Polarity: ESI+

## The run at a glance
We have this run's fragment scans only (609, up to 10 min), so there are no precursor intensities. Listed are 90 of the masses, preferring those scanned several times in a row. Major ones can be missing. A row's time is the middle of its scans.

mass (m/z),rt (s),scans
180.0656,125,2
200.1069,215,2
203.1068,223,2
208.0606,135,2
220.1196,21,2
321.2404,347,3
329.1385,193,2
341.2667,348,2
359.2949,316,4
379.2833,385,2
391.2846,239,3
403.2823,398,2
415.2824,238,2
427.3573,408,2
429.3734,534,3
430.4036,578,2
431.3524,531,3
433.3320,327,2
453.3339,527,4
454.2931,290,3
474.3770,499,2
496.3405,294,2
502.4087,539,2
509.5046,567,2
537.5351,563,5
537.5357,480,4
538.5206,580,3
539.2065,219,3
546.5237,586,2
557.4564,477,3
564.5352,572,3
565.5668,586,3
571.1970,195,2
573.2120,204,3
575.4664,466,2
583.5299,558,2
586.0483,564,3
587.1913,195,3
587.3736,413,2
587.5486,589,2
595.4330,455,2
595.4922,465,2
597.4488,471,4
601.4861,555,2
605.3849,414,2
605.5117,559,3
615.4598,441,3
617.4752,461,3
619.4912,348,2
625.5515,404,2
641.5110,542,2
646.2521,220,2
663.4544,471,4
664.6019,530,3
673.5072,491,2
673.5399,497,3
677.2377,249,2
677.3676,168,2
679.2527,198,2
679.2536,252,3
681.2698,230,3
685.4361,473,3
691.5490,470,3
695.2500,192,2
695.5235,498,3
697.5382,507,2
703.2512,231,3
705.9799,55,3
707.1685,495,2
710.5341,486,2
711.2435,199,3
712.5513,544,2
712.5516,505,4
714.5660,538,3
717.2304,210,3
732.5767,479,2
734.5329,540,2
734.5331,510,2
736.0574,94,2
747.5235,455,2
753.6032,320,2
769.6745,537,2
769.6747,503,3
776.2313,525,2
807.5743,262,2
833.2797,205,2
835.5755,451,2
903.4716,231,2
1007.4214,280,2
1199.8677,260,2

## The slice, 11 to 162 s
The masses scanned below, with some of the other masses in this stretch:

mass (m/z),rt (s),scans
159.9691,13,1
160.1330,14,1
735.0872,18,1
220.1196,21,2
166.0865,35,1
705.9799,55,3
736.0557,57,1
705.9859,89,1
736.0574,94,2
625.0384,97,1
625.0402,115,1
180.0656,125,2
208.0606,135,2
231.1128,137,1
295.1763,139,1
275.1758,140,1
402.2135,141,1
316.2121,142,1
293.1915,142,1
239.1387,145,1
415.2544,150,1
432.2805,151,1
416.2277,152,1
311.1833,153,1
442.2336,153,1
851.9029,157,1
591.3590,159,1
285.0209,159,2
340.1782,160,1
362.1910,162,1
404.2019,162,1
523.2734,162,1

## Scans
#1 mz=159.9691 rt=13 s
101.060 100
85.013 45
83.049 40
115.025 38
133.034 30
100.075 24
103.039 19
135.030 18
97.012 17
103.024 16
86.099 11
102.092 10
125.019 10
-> No confident formula. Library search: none.

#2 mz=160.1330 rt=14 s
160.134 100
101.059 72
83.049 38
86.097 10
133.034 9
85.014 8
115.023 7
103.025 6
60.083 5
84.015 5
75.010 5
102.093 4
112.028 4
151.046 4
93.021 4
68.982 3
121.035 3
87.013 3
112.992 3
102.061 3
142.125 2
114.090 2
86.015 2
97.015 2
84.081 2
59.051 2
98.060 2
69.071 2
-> Composition C8H18NO2+; not identified further. This scan alone may not settle the call.
Possible structures for C8H18NO2 [M]+ (probability):
11% (2-hydroxy-4-oxopentyl)-trimethylazanium, CC(=O)CC(O)C[N+](C)(C)C
89% other
Peaks:
83.049: C5H7O+
101.059: C5H9O2+ (C3H9N lost)
160.134: precursor

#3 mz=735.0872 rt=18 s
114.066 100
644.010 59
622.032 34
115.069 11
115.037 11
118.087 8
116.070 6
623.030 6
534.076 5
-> Small ions: 116.070 C5H10NO2+, 114.066 C4H8N3O+. No confident formula. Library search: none.

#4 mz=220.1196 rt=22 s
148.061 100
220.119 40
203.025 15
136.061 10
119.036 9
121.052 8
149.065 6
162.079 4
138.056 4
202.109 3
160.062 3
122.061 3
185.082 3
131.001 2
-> Tentatively Zeatin, CC(=CCNc1nc[nH]c2ncnc1-2)CO (C10H13N5O, [M+H]+). Likely class: Imidazopyrimidines.
Possible structures for C10H13N5O [M+H]+ (probability):
57% Zeatin, CC(=CCNc1nc[nH]c2ncnc1-2)CO
9% 3-ethyl-1-(7H-purin-6-yl)azetidin-3-ol, CCC1(O)CN(c2ncnc3nc[nH]c23)C1
34% other
Peaks:
119.036: C5H3N4+
136.061: C5H6N5+ (C5H8O lost)
148.061: C6H6N5+ (C4H8O lost)
220.119: precursor

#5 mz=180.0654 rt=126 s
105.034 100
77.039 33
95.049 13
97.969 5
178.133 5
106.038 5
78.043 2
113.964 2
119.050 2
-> Composition C9H10NO3+; not identified further. Likely class: Benzene and substituted derivatives.
Peaks:
77.039: C6H5+
95.049: C6H7O+ (C3H3NO2 lost)
105.034: C7H5O+ (C2H5NO2 lost)

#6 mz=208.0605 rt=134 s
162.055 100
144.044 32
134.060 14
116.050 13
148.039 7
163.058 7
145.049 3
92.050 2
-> C10H10NO4+; most likely C10H9NO4 as [M+H]+. No structure assigned. Likely class: Indoles and derivatives.
Possible structures for C10H9NO4 [M+H]+ (probability):
14% 2-(7-hydroxy-2-oxo-1,3-dihydroindol-3-yl)acetic acid, O=C(O)CC1C(=O)Nc2c(O)cccc21
5% 2-(6-hydroxy-2-oxo-1,3-dihydroindol-3-yl)acetic acid, O=C(O)CC1C(=O)Nc2cc(O)ccc21
3% 2-(5-hydroxy-2-oxo-1,3-dihydroindol-3-yl)acetic acid, O=C(O)CC1C(=O)Nc2ccc(O)cc21 (in silico)
78% other
Peaks:
116.050: C8H6N+ (C2H4O4 lost)
134.060: C8H8NO+ (C2H2O3 lost)
144.044: C9H6NO+ (CH2O2 + H2O lost)
148.039: C8H6NO2+ (C2H4O2 lost)
162.055: C9H8NO2+ (CH2O2 lost)

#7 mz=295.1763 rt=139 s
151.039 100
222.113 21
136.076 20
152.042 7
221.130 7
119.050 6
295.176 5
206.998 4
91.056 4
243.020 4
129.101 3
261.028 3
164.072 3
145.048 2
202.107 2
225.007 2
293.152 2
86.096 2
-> Tentative composition C14H23N4O3+. This ion alone may not settle the call.
Peaks:
119.050: C8H7O+
136.076: C8H10NO+
151.039: C8H7O3+
222.113: C12H16NO3+ (C2H7N3 lost)
295.176: precursor

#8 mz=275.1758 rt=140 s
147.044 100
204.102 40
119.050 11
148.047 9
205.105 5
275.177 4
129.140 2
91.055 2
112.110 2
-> Likely O=C(C=Cc1ccc(O)cc1)NCCCN1CCCC1 (C16H22N2O2, [M+H]+). Likely class: Cinnamic acids and derivatives.
Possible structures for C16H22N2O2 [M+H]+ (probability):
74% O=C(C=Cc1ccc(O)cc1)NCCCN1CCCC1
26% other
Peaks:
119.050: C8H7O+ (*C=Cc1ccc(O)cc1)
147.044: C9H7O2+ coumaroyl acylium
204.102: C12H14NO2+ (*CCCNC(=O)C=Cc1ccc(O)cc1)
275.177: precursor

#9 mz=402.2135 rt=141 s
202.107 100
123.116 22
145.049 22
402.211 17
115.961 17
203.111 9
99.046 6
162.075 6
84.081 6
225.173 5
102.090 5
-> C19H32NO8+; most likely C19H31NO8 as [M+H]+. No structure assigned. Likely class: Carboxylic acids and derivatives.
Possible structures for C19H31NO8 [M+H]+ (probability):
22% CC1(C)CC(OC(=O)CCC(=O)O)CC(C)(C)N1CCOC(=O)CCC(=O)O (in silico)
78% other
Peaks:
84.081: C5H10N+
123.116: C9H15+
145.049: C6H9O4+
202.107: C9H16NO4+
402.211: precursor

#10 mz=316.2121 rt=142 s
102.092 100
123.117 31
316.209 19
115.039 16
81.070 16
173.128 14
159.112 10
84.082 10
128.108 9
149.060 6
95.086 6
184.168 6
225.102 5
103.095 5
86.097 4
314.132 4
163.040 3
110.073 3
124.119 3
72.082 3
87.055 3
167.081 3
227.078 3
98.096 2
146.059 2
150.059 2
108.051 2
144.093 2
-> C16H30NO5+; most likely C16H29NO5 as [M+H]+. No structure assigned. This scan alone may not settle the call.
Possible structures for C16H29NO5 [M+H]+ (probability):
17% COC(=O)CCC(=O)OCCN1C(C)(C)CC(O)CC1(C)C
83% other
Peaks:
81.070: C6H9+
84.082: C5H10N+
95.086: C7H11+
102.092: C5H12NO+
115.039: C5H7O3+
123.117: C9H15+
149.060: C9H9O2+
316.209: precursor

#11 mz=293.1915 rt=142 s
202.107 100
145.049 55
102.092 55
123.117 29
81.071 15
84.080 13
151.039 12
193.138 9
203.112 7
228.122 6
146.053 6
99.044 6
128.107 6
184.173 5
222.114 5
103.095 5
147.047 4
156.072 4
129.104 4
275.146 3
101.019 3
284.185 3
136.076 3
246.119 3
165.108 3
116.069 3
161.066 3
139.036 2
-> Small ions: 123.117 C9H15+, 102.092 C5H12NO+. No confident formula. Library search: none.

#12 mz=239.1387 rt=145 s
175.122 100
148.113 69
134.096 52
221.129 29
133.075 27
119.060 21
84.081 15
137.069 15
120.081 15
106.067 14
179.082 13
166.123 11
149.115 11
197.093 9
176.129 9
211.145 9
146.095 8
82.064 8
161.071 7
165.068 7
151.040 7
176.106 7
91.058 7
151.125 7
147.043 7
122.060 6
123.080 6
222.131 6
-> C12H19N2O3+; most likely C12H18N2O3 as [M+H]+. No structure assigned.
Peaks:
84.081: C5H10N+
119.060: C7H7N2+
120.081: C8H10N+
122.060: C7H8NO+
123.080: C8H11O+
133.075: C8H9N2+
134.096: C9H12N+
148.113: C10H14N+ (C2H5NO3 lost)
151.040: C8H7O3+ (C4H12N2 lost)
161.071: C9H9N2O+
166.123: C10H16NO+ (C2H3NO2 lost)
175.122: C11H15N2+ (CH2O2 + H2O lost)
179.082: C9H11N2O2+ (C3H8O lost)
197.093: C9H13N2O3+ (C3H6 lost)
211.145: C11H19N2O2+ (CO lost)
221.129: C12H17N2O2+ (H2O lost)

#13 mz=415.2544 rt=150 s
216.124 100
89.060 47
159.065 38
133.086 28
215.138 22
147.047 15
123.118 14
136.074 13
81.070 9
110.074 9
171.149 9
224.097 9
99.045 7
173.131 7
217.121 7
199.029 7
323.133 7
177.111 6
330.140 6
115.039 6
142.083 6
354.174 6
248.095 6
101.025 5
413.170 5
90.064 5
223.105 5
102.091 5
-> Composition C18H39O10+; not identified further. Likely class: Organooxygen compounds. This scan alone may not settle the call.
Peaks:
81.070: C6H9+
89.060: C4H9O2+
99.045: C5H7O2+
115.039: C5H7O3+
123.118: C9H15+
133.086: C6H13O3+
159.065: C7H11O4+
177.111: C8H17O4+

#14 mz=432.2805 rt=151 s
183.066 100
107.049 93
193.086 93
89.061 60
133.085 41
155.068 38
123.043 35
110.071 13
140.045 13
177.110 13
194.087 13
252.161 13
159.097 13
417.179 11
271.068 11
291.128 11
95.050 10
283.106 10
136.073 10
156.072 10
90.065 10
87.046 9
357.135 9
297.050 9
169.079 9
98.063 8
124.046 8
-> Tentatively Nonaethylene glycol, OCCOCCOCCOCCOCCOCCOCCOCCOCCO (C18H38O10, [M+NH4]+). Likely class: Organooxygen compounds. This scan alone may not settle the call.
Possible structures for C18H38O10 [M+NH4]+ (probability):
69% Nonaethylene glycol, OCCOCCOCCOCCOCCOCCOCCOCCOCCO
31% other
Peaks:
95.050: C6H7O+
107.049: C7H7O+
133.085: C6H13O3+
183.066: C9H11O4+
193.086: C11H13O3+

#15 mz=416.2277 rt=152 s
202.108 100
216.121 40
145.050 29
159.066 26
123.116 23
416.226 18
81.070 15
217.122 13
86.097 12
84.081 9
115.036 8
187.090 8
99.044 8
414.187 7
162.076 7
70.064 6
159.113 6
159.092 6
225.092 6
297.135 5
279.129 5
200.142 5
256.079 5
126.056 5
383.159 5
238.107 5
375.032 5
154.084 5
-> C20H34NO8+; most likely C20H33NO8 as [M+H]+. No structure assigned.
Possible structures for C20H33NO8 [M+H]+ (probability):
21% COC(=O)CCC(=O)OC1CC(C)(C)N(CCOC(=O)CCC(=O)O)C(C)(C)C1 (in silico)
79% other
Peaks:
81.070: C6H9+
84.081: C5H10N+
86.097: C5H12N+
99.044: C5H7O2+
123.116: C9H15+
145.050: C6H9O4+
159.066: C7H11O4+
162.076: C6H12NO4+
202.108: C9H16NO4+
225.092: C15H13O2+
238.107: C12H16NO4+
416.226: precursor

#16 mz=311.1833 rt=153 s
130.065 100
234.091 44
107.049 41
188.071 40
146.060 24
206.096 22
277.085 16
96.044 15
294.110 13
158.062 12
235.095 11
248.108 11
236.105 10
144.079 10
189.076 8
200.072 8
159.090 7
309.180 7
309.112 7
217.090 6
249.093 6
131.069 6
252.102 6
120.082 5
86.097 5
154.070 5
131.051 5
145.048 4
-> Tentative composition C15H28NaO5+. This spectrum alone may not be enough to confirm it. Much of the strong signal is not assigned to this ion.

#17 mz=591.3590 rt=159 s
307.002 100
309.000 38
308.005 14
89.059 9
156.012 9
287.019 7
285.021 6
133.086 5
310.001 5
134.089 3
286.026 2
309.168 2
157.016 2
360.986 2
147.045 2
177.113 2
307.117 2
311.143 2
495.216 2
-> Composition C26H55O14+; not identified further. This scan alone may not settle the call.

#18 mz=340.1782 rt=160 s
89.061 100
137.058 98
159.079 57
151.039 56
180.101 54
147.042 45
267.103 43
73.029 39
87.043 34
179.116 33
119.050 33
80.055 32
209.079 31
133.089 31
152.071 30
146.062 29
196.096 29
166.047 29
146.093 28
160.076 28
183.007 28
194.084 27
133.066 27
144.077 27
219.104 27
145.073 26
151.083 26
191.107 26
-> Small ions: 152.071 C8H10NO2+, 73.029 C3H5O2+. No confident formula. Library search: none.

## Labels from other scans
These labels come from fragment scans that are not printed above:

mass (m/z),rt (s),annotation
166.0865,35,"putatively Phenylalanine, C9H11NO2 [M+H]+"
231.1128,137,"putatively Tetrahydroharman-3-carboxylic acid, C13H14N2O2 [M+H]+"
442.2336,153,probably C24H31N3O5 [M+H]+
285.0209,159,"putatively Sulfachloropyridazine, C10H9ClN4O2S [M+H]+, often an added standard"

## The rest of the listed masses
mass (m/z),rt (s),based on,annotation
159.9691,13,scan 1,unknown
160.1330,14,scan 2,probably C8H18NO2+
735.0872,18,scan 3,unknown
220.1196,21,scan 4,"tentatively Zeatin, C10H13N5O [M+H]+"
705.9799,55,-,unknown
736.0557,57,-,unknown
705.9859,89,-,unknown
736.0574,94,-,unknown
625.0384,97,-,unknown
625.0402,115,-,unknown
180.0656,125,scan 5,C9H10NO3+
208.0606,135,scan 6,probably C10H9NO4 [M+H]+
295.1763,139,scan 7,tentatively C14H23N4O3+
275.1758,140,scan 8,"likely O=C(C=Cc1ccc(O)cc1)NCCCN1CCCC1, C16H22N2O2 [M+H]+"
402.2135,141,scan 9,probably C19H31NO8 [M+H]+
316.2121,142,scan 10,probably C16H29NO5 [M+H]+
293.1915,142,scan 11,unknown
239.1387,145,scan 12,probably C12H18N2O3 [M+H]+
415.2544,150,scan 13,probably C18H39O10+
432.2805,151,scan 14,"tentatively Nonaethylene glycol, C18H38O10 [M+NH4]+, usually a lab contaminant"
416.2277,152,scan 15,probably C20H33NO8 [M+H]+
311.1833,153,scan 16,tentatively C15H28NaO5+ (the spectrum may be mixed)
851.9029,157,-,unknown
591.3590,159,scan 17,probably C26H55O14+
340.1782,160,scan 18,unknown
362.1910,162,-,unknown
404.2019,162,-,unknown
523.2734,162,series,"probably a PEG-type polymer or detergent, in a series with steps of C2H4O"